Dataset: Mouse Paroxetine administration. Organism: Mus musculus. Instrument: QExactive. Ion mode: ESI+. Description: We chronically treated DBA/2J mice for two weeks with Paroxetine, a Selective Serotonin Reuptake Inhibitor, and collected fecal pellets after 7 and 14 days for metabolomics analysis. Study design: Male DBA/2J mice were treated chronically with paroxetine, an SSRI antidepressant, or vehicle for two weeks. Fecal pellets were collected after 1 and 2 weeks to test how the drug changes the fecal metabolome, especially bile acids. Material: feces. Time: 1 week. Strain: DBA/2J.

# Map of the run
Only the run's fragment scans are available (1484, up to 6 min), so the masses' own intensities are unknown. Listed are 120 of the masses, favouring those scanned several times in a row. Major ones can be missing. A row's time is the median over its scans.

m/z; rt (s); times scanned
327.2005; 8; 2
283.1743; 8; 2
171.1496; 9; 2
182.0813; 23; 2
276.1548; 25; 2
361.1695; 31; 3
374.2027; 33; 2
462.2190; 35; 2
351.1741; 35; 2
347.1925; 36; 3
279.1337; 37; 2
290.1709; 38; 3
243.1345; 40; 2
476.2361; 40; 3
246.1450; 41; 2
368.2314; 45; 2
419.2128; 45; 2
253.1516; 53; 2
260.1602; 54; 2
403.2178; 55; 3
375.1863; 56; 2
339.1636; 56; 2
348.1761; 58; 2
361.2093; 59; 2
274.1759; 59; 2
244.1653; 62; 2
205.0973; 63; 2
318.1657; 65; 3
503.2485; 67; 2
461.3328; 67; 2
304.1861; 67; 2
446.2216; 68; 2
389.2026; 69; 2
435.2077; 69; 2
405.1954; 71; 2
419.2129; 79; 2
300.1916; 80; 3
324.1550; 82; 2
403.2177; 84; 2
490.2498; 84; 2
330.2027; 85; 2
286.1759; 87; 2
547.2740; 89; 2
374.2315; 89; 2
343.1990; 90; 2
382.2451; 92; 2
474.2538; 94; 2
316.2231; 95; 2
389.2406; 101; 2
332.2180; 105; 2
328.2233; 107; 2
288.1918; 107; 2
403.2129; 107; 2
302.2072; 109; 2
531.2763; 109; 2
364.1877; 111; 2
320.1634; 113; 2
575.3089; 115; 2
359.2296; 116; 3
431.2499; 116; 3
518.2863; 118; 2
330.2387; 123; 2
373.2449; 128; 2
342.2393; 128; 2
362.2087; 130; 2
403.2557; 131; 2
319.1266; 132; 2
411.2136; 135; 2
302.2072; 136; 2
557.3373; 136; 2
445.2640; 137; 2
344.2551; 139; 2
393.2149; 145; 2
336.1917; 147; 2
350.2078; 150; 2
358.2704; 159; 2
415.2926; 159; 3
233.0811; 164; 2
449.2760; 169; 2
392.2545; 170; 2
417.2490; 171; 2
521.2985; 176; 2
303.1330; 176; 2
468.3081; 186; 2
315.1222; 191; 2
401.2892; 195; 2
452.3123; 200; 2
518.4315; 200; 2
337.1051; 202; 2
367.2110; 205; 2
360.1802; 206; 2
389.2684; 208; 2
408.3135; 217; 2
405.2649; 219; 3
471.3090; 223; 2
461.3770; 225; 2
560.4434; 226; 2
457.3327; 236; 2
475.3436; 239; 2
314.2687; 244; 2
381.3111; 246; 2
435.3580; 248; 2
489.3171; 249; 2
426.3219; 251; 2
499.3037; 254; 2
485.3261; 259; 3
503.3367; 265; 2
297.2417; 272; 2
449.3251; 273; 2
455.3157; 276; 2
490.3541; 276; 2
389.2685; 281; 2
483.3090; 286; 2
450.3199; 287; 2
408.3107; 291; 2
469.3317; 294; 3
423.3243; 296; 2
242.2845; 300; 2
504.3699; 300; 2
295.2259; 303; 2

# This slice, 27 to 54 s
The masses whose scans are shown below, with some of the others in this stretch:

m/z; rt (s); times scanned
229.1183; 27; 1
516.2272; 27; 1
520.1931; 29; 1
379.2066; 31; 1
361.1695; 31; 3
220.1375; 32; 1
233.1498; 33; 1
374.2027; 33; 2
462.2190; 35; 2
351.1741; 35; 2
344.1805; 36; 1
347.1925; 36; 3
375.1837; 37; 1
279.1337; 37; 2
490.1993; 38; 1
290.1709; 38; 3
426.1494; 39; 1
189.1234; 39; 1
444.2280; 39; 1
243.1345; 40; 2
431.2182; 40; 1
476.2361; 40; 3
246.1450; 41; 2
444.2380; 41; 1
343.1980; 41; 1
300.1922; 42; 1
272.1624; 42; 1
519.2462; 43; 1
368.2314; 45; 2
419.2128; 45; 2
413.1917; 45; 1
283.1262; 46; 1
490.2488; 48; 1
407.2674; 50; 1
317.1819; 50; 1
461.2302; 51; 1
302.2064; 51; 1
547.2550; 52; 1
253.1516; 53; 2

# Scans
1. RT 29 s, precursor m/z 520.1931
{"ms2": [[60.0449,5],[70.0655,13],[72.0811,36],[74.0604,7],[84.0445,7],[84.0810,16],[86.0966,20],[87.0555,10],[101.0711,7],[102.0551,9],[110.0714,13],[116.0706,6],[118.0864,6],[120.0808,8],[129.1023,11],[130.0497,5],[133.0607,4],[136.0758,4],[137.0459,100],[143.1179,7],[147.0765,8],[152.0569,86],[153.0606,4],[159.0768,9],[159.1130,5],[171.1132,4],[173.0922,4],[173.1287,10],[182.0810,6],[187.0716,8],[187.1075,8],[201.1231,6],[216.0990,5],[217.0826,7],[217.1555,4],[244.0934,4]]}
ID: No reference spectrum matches. Formula: undetermined. Fragments with one fitting formula: 173.1287 C8H17N2O2+, 159.1130 C7H15N2O2+, 159.0768 C6H11N2O3+, 147.0765 C5H11N2O3+, 137.0459 C5H5N4O+, 118.0864 C5H12NO2+, 116.0706 C5H10NO2+, 110.0714 C5H8N3+, 102.0551 C4H8NO2+, 101.0711 C4H9N2O+, 87.0555 C3H7N2O+, 86.0966 C5H12N+, 84.0810 C5H10N+, 84.0445 C4H6NO+, 74.0604 C3H8NO+, 72.0811 C4H10N+, 70.0655 C4H8N+, 60.0449 C2H6NO+. Commonly read as 86.0966 (leucine or isoleucine immonium), 84.0810 (lysine or pipecolate immonium), though other structures fit.

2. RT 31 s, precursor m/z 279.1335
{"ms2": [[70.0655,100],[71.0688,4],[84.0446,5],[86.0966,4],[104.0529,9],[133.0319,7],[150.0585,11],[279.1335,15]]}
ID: Tentatively prolyltyrosine, O=C(O)C(Cc1ccc(O)cc1)NC(=O)C1CCCN1 or a related isomer (C14H18N2O4, [M+H]+). (p = 0.67). Class: Carboxylic acids and derivatives.
Annotated peaks:
  70.0655 C4H8N+
  84.0446 C4H6NO+ loss of C10H13NO3
  86.0966 C5H12N+ loss of C9H7NO4
  279.1335 precursor

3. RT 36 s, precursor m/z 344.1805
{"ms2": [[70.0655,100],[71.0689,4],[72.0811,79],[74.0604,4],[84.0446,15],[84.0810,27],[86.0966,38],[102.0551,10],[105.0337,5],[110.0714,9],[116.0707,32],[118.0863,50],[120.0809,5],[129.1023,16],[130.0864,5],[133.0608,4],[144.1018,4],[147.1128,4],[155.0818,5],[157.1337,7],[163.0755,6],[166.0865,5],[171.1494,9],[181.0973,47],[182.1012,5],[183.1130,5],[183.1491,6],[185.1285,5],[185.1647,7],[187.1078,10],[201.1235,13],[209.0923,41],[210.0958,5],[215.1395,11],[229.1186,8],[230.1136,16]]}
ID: Likely Glu-Val-Pro, CC(C)C(NC(=O)C(N)CCC(=O)O)C(=O)N1CCCC1C(=O)O or a close isomer (C15H25N3O6, [M+H]+). (p = 0.73).
Annotated peaks:
  70.0655 C4H8N+
  72.0811 C4H10N+
  74.0604 C3H8NO+
  84.0446 C4H6NO+
  84.0810 C5H10N+
  86.0966 C5H12N+
  102.0551 C4H8NO2+
  105.0337 C7H5O+
  110.0714 C5H8N3+
  116.0707 C5H10NO2+
  118.0863 C5H12NO2+
  130.0864 C6H12NO2+
  133.0608 C4H9N2O3+
  144.1018 C7H14NO2+
  147.1128 C6H15N2O2+ loss of C9H11NO4
  155.0818 C7H11N2O2+ loss of C8H15NO4
  157.1337 C8H17N2O+ loss of C7H9NO5
  163.0755 C10H11O2+ loss of C5H15N3O4
  166.0865 C9H12NO2+ loss of C6H14N2O4
  171.1494 C9H19N2O+ loss of C6H7NO5
  181.0973 C9H13N2O2+ loss of C6H13NO4
  183.1130 C9H15N2O2+ loss of C6H11NO4
  183.1491 C10H19N2O+ loss of C5H7NO5
  185.1285 C9H17N2O2+ loss of C6H9NO4
  185.1647 C10H21N2O+ loss of C5H5NO5
  187.1078 C8H15N2O3+ loss of C7H11NO3
  201.1235 C9H17N2O3+ loss of C6H9NO3
  209.0923 C10H13N2O3+ loss of C5H13NO3
  215.1395 C10H19N2O3+ loss of C5H7NO3
  229.1186 C10H17N2O4+ loss of C5H9NO2
  230.1136 C9H16N3O4+ loss of C6H10O2

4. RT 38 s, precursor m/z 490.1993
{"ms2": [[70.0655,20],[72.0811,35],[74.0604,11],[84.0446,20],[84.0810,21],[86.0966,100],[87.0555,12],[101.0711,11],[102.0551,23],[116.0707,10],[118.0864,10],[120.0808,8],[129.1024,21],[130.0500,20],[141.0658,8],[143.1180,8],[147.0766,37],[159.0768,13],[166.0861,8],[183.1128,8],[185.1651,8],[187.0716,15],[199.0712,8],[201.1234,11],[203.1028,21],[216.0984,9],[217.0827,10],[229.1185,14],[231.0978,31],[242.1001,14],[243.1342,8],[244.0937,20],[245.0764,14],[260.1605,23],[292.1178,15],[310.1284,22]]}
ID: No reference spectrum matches. Formula: undetermined. Fragments with one fitting formula: 159.0768 C6H11N2O3+, 147.0766 C5H11N2O3+, 143.1180 C7H15N2O+, 141.0658 C6H9N2O2+, 130.0500 C5H8NO3+, 118.0864 C5H12NO2+, 116.0707 C5H10NO2+, 102.0551 C4H8NO2+, 101.0711 C4H9N2O+, 87.0555 C3H7N2O+, 86.0966 C5H12N+, 84.0810 C5H10N+, 84.0446 C4H6NO+, 74.0604 C3H8NO+, 72.0811 C4H10N+, 70.0655 C4H8N+. Commonly read as 86.0966 (leucine or isoleucine immonium), 84.0810 (lysine or pipecolate immonium), 84.0446 (glutamate or glutamine fragment), though other structures fit.

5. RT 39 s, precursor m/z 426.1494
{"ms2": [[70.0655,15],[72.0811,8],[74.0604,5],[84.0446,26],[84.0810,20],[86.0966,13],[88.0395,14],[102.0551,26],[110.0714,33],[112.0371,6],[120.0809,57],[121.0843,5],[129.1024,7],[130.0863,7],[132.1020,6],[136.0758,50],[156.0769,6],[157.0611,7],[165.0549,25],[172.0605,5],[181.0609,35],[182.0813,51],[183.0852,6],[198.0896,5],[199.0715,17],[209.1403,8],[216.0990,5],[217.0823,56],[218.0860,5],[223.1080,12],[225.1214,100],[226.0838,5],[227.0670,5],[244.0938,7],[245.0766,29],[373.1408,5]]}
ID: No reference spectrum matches. Formula: undetermined. Fragments with one fitting formula: 157.0611 C6H9N2O3+, 156.0769 C6H10N3O2+, 136.0758 C8H10NO+, 132.1020 C6H14NO2+, 130.0863 C6H12NO2+, 110.0714 C5H8N3+, 102.0551 C4H8NO2+, 88.0395 C3H6NO2+, 86.0966 C5H12N+, 84.0810 C5H10N+, 84.0446 C4H6NO+, 74.0604 C3H8NO+, 72.0811 C4H10N+, 70.0655 C4H8N+. Commonly read as 136.0758 (tyrosine immonium), 110.0714 (histidine immonium), 84.0810 (lysine or pipecolate immonium), though other structures fit.

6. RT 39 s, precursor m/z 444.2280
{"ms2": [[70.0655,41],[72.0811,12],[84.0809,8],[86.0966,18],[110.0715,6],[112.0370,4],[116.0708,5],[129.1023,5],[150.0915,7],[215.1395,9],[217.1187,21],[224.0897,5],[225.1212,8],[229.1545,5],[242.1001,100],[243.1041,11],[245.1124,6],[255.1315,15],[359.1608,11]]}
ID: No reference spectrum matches. Formula: undetermined. Fragments with one fitting formula: 150.0915 C9H12NO+, 110.0715 C5H8N3+, 86.0966 C5H12N+, 84.0809 C5H10N+, 72.0811 C4H10N+, 70.0655 C4H8N+. Commonly read as 86.0966 (leucine or isoleucine immonium), 70.0655 (proline immonium), though other structures fit.

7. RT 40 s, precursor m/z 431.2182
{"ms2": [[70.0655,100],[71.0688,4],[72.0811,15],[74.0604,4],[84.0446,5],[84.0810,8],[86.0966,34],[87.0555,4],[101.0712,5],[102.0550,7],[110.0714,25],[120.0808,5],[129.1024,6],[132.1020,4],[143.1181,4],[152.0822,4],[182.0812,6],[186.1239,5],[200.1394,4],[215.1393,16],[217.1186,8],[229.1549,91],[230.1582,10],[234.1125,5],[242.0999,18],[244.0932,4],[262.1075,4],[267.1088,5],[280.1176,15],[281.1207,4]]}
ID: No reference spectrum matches. Candidate ion formulas, none certain: C19H32N6NaO2S+ 0.11. Fragments with one fitting formula: 110.0714 C5H8N3+, 102.0550 C4H8NO2+, 86.0966 C5H12N+, 84.0810 C5H10N+, 84.0446 C4H6NO+, 72.0811 C4H10N+, 70.0655 C4H8N+. Commonly read as 110.0714 (histidine immonium), 86.0966 (leucine or isoleucine immonium), 70.0655 (proline immonium), though other structures fit.

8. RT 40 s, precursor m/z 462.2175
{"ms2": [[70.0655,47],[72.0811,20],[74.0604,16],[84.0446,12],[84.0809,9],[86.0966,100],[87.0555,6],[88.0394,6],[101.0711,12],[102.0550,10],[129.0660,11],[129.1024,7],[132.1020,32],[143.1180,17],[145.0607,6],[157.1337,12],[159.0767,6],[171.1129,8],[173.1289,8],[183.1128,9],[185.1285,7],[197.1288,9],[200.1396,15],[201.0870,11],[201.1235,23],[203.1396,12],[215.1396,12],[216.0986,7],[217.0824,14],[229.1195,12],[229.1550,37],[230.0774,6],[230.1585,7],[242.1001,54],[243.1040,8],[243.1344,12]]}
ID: Best ion formula, uncertain: C18H32N5O9+. A better scan would help confirm this. (p = 0.60).
Annotated peaks:
  70.0655 C4H8N+
  72.0811 C4H10N+
  74.0604 C3H8NO+
  84.0446 C4H6NO+
  84.0809 C5H10N+
  86.0966 C5H12N+
  87.0555 C3H7N2O+
  88.0394 C3H6NO2+
  101.0711 C4H9N2O+
  102.0550 C4H8NO2+
  129.0660 C5H9N2O2+
  132.1020 C6H14NO2+
  143.1180 C7H15N2O+
  145.0607 C5H9N2O3+
  157.1337 C8H17N2O+
  159.0767 C6H11N2O3+
  171.1129 C8H15N2O2+
  173.1289 C8H17N2O2+
  183.1128 C9H15N2O2+
  185.1285 C9H17N2O2+
  197.1288 C10H17N2O2+
  200.1396 C9H18N3O2+
  201.0870 C8H13N2O4+
  201.1235 C9H17N2O3+
  203.1396 C9H19N2O3+
  215.1396 C10H19N2O3+
  216.0986 C8H14N3O4+
  217.0824 C8H13N2O5+
  229.1195 C10H17N2O4+
  229.1550 C11H21N2O3+
  230.0774 C8H12N3O5+
  243.1344 C11H19N2O4+

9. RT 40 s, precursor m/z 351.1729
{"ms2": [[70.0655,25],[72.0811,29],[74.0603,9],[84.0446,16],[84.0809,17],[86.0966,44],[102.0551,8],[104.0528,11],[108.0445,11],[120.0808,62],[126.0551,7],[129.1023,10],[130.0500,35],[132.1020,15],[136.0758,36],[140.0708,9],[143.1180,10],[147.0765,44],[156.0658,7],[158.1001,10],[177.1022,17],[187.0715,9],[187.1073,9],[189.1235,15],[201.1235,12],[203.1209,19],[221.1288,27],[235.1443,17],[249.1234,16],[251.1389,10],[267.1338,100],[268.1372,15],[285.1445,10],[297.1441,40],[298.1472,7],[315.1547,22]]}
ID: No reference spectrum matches. Formula: undetermined. Fragments with one fitting formula: 156.0658 C7H10NO3+, 147.0765 C5H11N2O3+, 143.1180 C7H15N2O+, 140.0708 C7H10NO2+, 136.0758 C8H10NO+, 132.1020 C6H14NO2+, 130.0500 C5H8NO3+, 126.0551 C6H8NO2+, 108.0445 C6H6NO+, 102.0551 C4H8NO2+, 86.0966 C5H12N+, 84.0809 C5H10N+, 84.0446 C4H6NO+, 74.0603 C3H8NO+, 72.0811 C4H10N+, 70.0655 C4H8N+. Commonly read as 136.0758 (tyrosine immonium), 86.0966 (leucine or isoleucine immonium), 84.0809 (lysine or pipecolate immonium), though other structures fit.

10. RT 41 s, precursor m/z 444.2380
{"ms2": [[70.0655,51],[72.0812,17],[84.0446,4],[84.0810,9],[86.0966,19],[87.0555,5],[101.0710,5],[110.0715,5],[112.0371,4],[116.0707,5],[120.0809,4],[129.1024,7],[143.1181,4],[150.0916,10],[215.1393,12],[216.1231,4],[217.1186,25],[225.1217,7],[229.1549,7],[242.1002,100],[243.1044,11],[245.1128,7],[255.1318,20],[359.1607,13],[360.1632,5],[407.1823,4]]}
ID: Best ion formula, uncertain: C25H34NO6+. This spectrum alone may not be enough to confirm it.

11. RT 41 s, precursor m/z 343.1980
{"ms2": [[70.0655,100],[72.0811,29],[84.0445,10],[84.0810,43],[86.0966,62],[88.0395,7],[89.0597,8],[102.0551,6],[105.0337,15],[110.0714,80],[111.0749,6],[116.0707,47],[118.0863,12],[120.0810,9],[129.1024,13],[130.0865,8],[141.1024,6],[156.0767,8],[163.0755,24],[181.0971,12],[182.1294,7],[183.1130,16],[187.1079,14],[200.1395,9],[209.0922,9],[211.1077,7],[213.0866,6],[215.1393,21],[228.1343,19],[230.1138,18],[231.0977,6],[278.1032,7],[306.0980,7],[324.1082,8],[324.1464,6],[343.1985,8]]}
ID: Tentatively Leu-Asn-Pro, CC(C)CC(N)C(=O)NC(CC(N)=O)C(=O)N1CCCC1C(=O)O or a related isomer (C15H26N4O5, [M+H]+). (p = 0.51).
Structure candidates for C15H26N4O5 [M+H]+, most likely first:
  Leu-Asn-Pro, CC(C)CC(N)C(=O)NC(CC(N)=O)C(=O)N1CCCC1C(=O)O 38%
  Ile-Asn-Pro, CCC(C)C(N)C(=O)NC(CC(N)=O)C(=O)N1CCCC1C(=O)O 7%
  other 55%
Annotated peaks:
  70.0655 C4H8N+
  72.0811 C4H10N+
  84.0445 C4H6NO+
  84.0810 C5H10N+
  86.0966 C5H12N+
  88.0395 C3H6NO2+
  89.0597 C4H9O2+
  102.0551 C4H8NO2+
  105.0337 C7H5O+
  110.0714 C5H8N3+
  116.0707 C5H10NO2+
  118.0863 C5H12NO2+
  130.0865 C6H12NO2+
  141.1024 C7H13N2O+
  156.0767 C6H10N3O2+ loss of C9H17NO3
  163.0755 C10H11O2+ loss of C5H16N4O3
  181.0971 C9H13N2O2+ loss of C6H14N2O3
  182.1294 C9H16N3O+ loss of C6H11NO4
  183.1130 C9H15N2O2+ loss of C6H12N2O3
  187.1079 C8H15N2O3+ loss of C7H12N2O2
  200.1395 C9H18N3O2+ loss of C6H9NO3
  209.0922 C10H13N2O3+ loss of C5H14N2O2
  211.1077 C10H15N2O3+ loss of C5H12N2O2
  213.0866 C9H13N2O4+ loss of C6H14N2O
  215.1393 C10H19N2O3+ loss of C5H8N2O2
  228.1343 C10H18N3O3+ loss of C5H9NO2
  230.1138 C9H16N3O4+ loss of C6H11NO
  231.0977 C9H15N2O5+ loss of C6H12N2
  343.1985 precursor

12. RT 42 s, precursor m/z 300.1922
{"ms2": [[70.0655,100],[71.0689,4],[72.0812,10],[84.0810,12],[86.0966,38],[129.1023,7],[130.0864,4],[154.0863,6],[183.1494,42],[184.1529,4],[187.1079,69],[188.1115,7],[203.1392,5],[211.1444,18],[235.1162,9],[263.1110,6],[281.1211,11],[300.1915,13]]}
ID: Likely formula C14H25N3O4 ([M+H]+, ion C14H26N3O4+). (p = 0.96).
Structure candidates for C14H25N3O4 [M+H]+, most likely first:
  Ile-Pro-Ala, CCC(C)C(N)C(=O)N1CCCC1C(=O)NC(C)C(=O)O 16%
  Leu-Pro-Ala, CC(C)CC(N)C(=O)N1CCCC1C(=O)NC(C)C(=O)O 11%
  other 73%
Annotated peaks:
  70.0655 C4H8N+
  72.0812 C4H10N+
  84.0810 C5H10N+
  86.0966 C5H12N+
  130.0864 C6H12NO2+ loss of C8H14N2O2
  154.0863 C8H12NO2+ loss of C6H14N2O2
  183.1494 C10H19N2O+ loss of C4H7NO3
  187.1079 C8H15N2O3+ loss of C6H11NO
  203.1392 C9H19N2O3+ loss of C5H7NO
  211.1444 C11H19N2O2+ loss of C3H7NO2
  300.1915 precursor

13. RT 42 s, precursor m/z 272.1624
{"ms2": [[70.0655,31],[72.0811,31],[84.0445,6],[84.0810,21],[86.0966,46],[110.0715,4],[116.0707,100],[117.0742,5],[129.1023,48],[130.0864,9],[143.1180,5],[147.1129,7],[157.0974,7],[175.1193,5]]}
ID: Likely formula C12H21N3O4 ([M+H]+, ion C12H22N3O4+). (p = 0.76).
Structure candidates for C12H21N3O4 [M+H]+, most likely first:
  Gly-Val-Pro, CC(C)C(NC(=O)CN)C(=O)N1CCCC1C(=O)O 8%
  CCC(C)C(NC(N)=O)C(=O)N1CCCC1C(=O)O (in silico) 3%
  other 89%
Annotated peaks:
  70.0655 C4H8N+
  72.0811 C4H10N+
  84.0445 C4H6NO+ loss of C8H16N2O3
  84.0810 C5H10N+ loss of C7H12N2O4
  86.0966 C5H12N+ loss of C7H10N2O4
  110.0715 C5H8N3+ loss of C7H14O4
  116.0707 C5H10NO2+ loss of C7H12N2O2
  130.0864 C6H12NO2+ loss of C6H10N2O2
  143.1180 C7H15N2O+ loss of C5H7NO3
  147.1129 C6H15N2O2+ loss of C6H7NO2
  157.0974 C7H13N2O2+ loss of C5H9NO2

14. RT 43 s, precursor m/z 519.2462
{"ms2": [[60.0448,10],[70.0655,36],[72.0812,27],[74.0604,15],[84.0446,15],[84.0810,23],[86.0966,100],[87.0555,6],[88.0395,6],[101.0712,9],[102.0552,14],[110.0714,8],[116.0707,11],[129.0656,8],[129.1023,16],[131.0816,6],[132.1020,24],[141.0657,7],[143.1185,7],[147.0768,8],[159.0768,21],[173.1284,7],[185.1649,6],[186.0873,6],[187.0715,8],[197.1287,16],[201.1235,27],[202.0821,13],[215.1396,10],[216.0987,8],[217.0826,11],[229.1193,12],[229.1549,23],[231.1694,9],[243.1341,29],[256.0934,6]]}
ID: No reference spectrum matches. Formula: undetermined. Fragments with one fitting formula: 159.0768 C6H11N2O3+, 147.0768 C5H11N2O3+, 143.1185 C7H15N2O+, 141.0657 C6H9N2O2+, 132.1020 C6H14NO2+, 131.0816 C5H11N2O2+, 129.0656 C5H9N2O2+, 116.0707 C5H10NO2+, 110.0714 C5H8N3+, 102.0552 C4H8NO2+, 101.0712 C4H9N2O+, 88.0395 C3H6NO2+, 87.0555 C3H7N2O+, 86.0966 C5H12N+, 84.0810 C5H10N+, 84.0446 C4H6NO+, 74.0604 C3H8NO+, 72.0812 C4H10N+, 70.0655 C4H8N+, 60.0448 C2H6NO+. Commonly read as 86.0966 (leucine or isoleucine immonium), 84.0810 (lysine or pipecolate immonium), 70.0655 (proline immonium), though other structures fit.

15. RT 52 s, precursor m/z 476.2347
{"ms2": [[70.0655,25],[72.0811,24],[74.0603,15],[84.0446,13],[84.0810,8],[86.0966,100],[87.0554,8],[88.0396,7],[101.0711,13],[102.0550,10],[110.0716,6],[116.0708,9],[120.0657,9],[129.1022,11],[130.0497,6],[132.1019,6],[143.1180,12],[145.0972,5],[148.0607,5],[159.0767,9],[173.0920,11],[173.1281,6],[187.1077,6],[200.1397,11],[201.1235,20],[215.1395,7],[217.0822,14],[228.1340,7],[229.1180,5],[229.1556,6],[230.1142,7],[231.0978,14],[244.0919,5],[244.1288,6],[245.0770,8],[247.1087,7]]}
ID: Best ion formula, uncertain: C19H34N5O9+. This ion alone may not settle the call. (p = 0.52).
Annotated peaks:
  70.0655 C4H8N+
  72.0811 C4H10N+
  74.0603 C3H8NO+
  84.0446 C4H6NO+
  84.0810 C5H10N+
  86.0966 C5H12N+
  87.0554 C3H7N2O+
  88.0396 C3H6NO2+
  101.0711 C4H9N2O+
  102.0550 C4H8NO2+
  110.0716 C5H8N3+
  116.0708 C5H10NO2+
  130.0497 C5H8NO3+
  132.1019 C6H14NO2+
  143.1180 C7H15N2O+
  145.0972 C6H13N2O2+
  148.0607 C5H10NO4+
  159.0767 C6H11N2O3+
  173.0920 C7H13N2O3+
  173.1281 C8H17N2O2+
  187.1077 C8H15N2O3+
  200.1397 C9H18N3O2+
  201.1235 C9H17N2O3+
  215.1395 C10H19N2O3+
  217.0822 C8H13N2O5+
  228.1340 C10H18N3O3+
  229.1180 C10H17N2O4+
  229.1556 C11H21N2O3+
  230.1142 C9H16N3O4+
  231.0978 C9H15N2O5+
  244.0919 C9H14N3O5+
  244.1288 C10H18N3O4+
  245.0770 C9H13N2O6+
  247.1087 C13H15N2O3+

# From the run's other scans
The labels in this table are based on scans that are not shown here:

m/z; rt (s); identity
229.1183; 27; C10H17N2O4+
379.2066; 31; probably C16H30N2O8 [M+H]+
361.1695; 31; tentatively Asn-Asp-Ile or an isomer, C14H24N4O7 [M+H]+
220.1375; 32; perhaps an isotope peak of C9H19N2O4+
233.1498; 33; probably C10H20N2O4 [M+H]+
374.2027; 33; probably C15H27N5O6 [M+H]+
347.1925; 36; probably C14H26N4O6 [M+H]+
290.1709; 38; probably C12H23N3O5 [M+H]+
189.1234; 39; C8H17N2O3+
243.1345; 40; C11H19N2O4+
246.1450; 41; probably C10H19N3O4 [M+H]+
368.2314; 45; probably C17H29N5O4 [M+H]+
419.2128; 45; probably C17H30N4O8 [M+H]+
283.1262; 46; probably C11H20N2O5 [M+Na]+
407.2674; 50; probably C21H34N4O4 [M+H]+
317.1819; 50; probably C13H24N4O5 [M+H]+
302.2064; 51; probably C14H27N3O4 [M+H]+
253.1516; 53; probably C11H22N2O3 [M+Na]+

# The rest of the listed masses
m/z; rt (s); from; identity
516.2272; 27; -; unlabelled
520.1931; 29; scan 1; unlabelled
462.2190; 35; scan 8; tentatively C18H32N5O9+
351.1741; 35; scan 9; unlabelled
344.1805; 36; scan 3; likely Glu-Val-Pro or an isomer, C15H25N3O6 [M+H]+
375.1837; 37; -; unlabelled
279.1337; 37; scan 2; tentatively prolyltyrosine or an isomer, C14H18N2O4 [M+H]+
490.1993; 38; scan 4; unlabelled
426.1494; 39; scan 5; unlabelled
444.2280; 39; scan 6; unlabelled
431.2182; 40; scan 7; unlabelled
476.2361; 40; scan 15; tentatively C19H34N5O9+
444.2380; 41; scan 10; tentatively C25H34NO6+
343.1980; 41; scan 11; tentatively Leu-Asn-Pro or an isomer, C15H26N4O5 [M+H]+
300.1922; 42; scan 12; probably C14H25N3O4 [M+H]+
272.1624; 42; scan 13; probably C12H21N3O4 [M+H]+
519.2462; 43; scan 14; unlabelled
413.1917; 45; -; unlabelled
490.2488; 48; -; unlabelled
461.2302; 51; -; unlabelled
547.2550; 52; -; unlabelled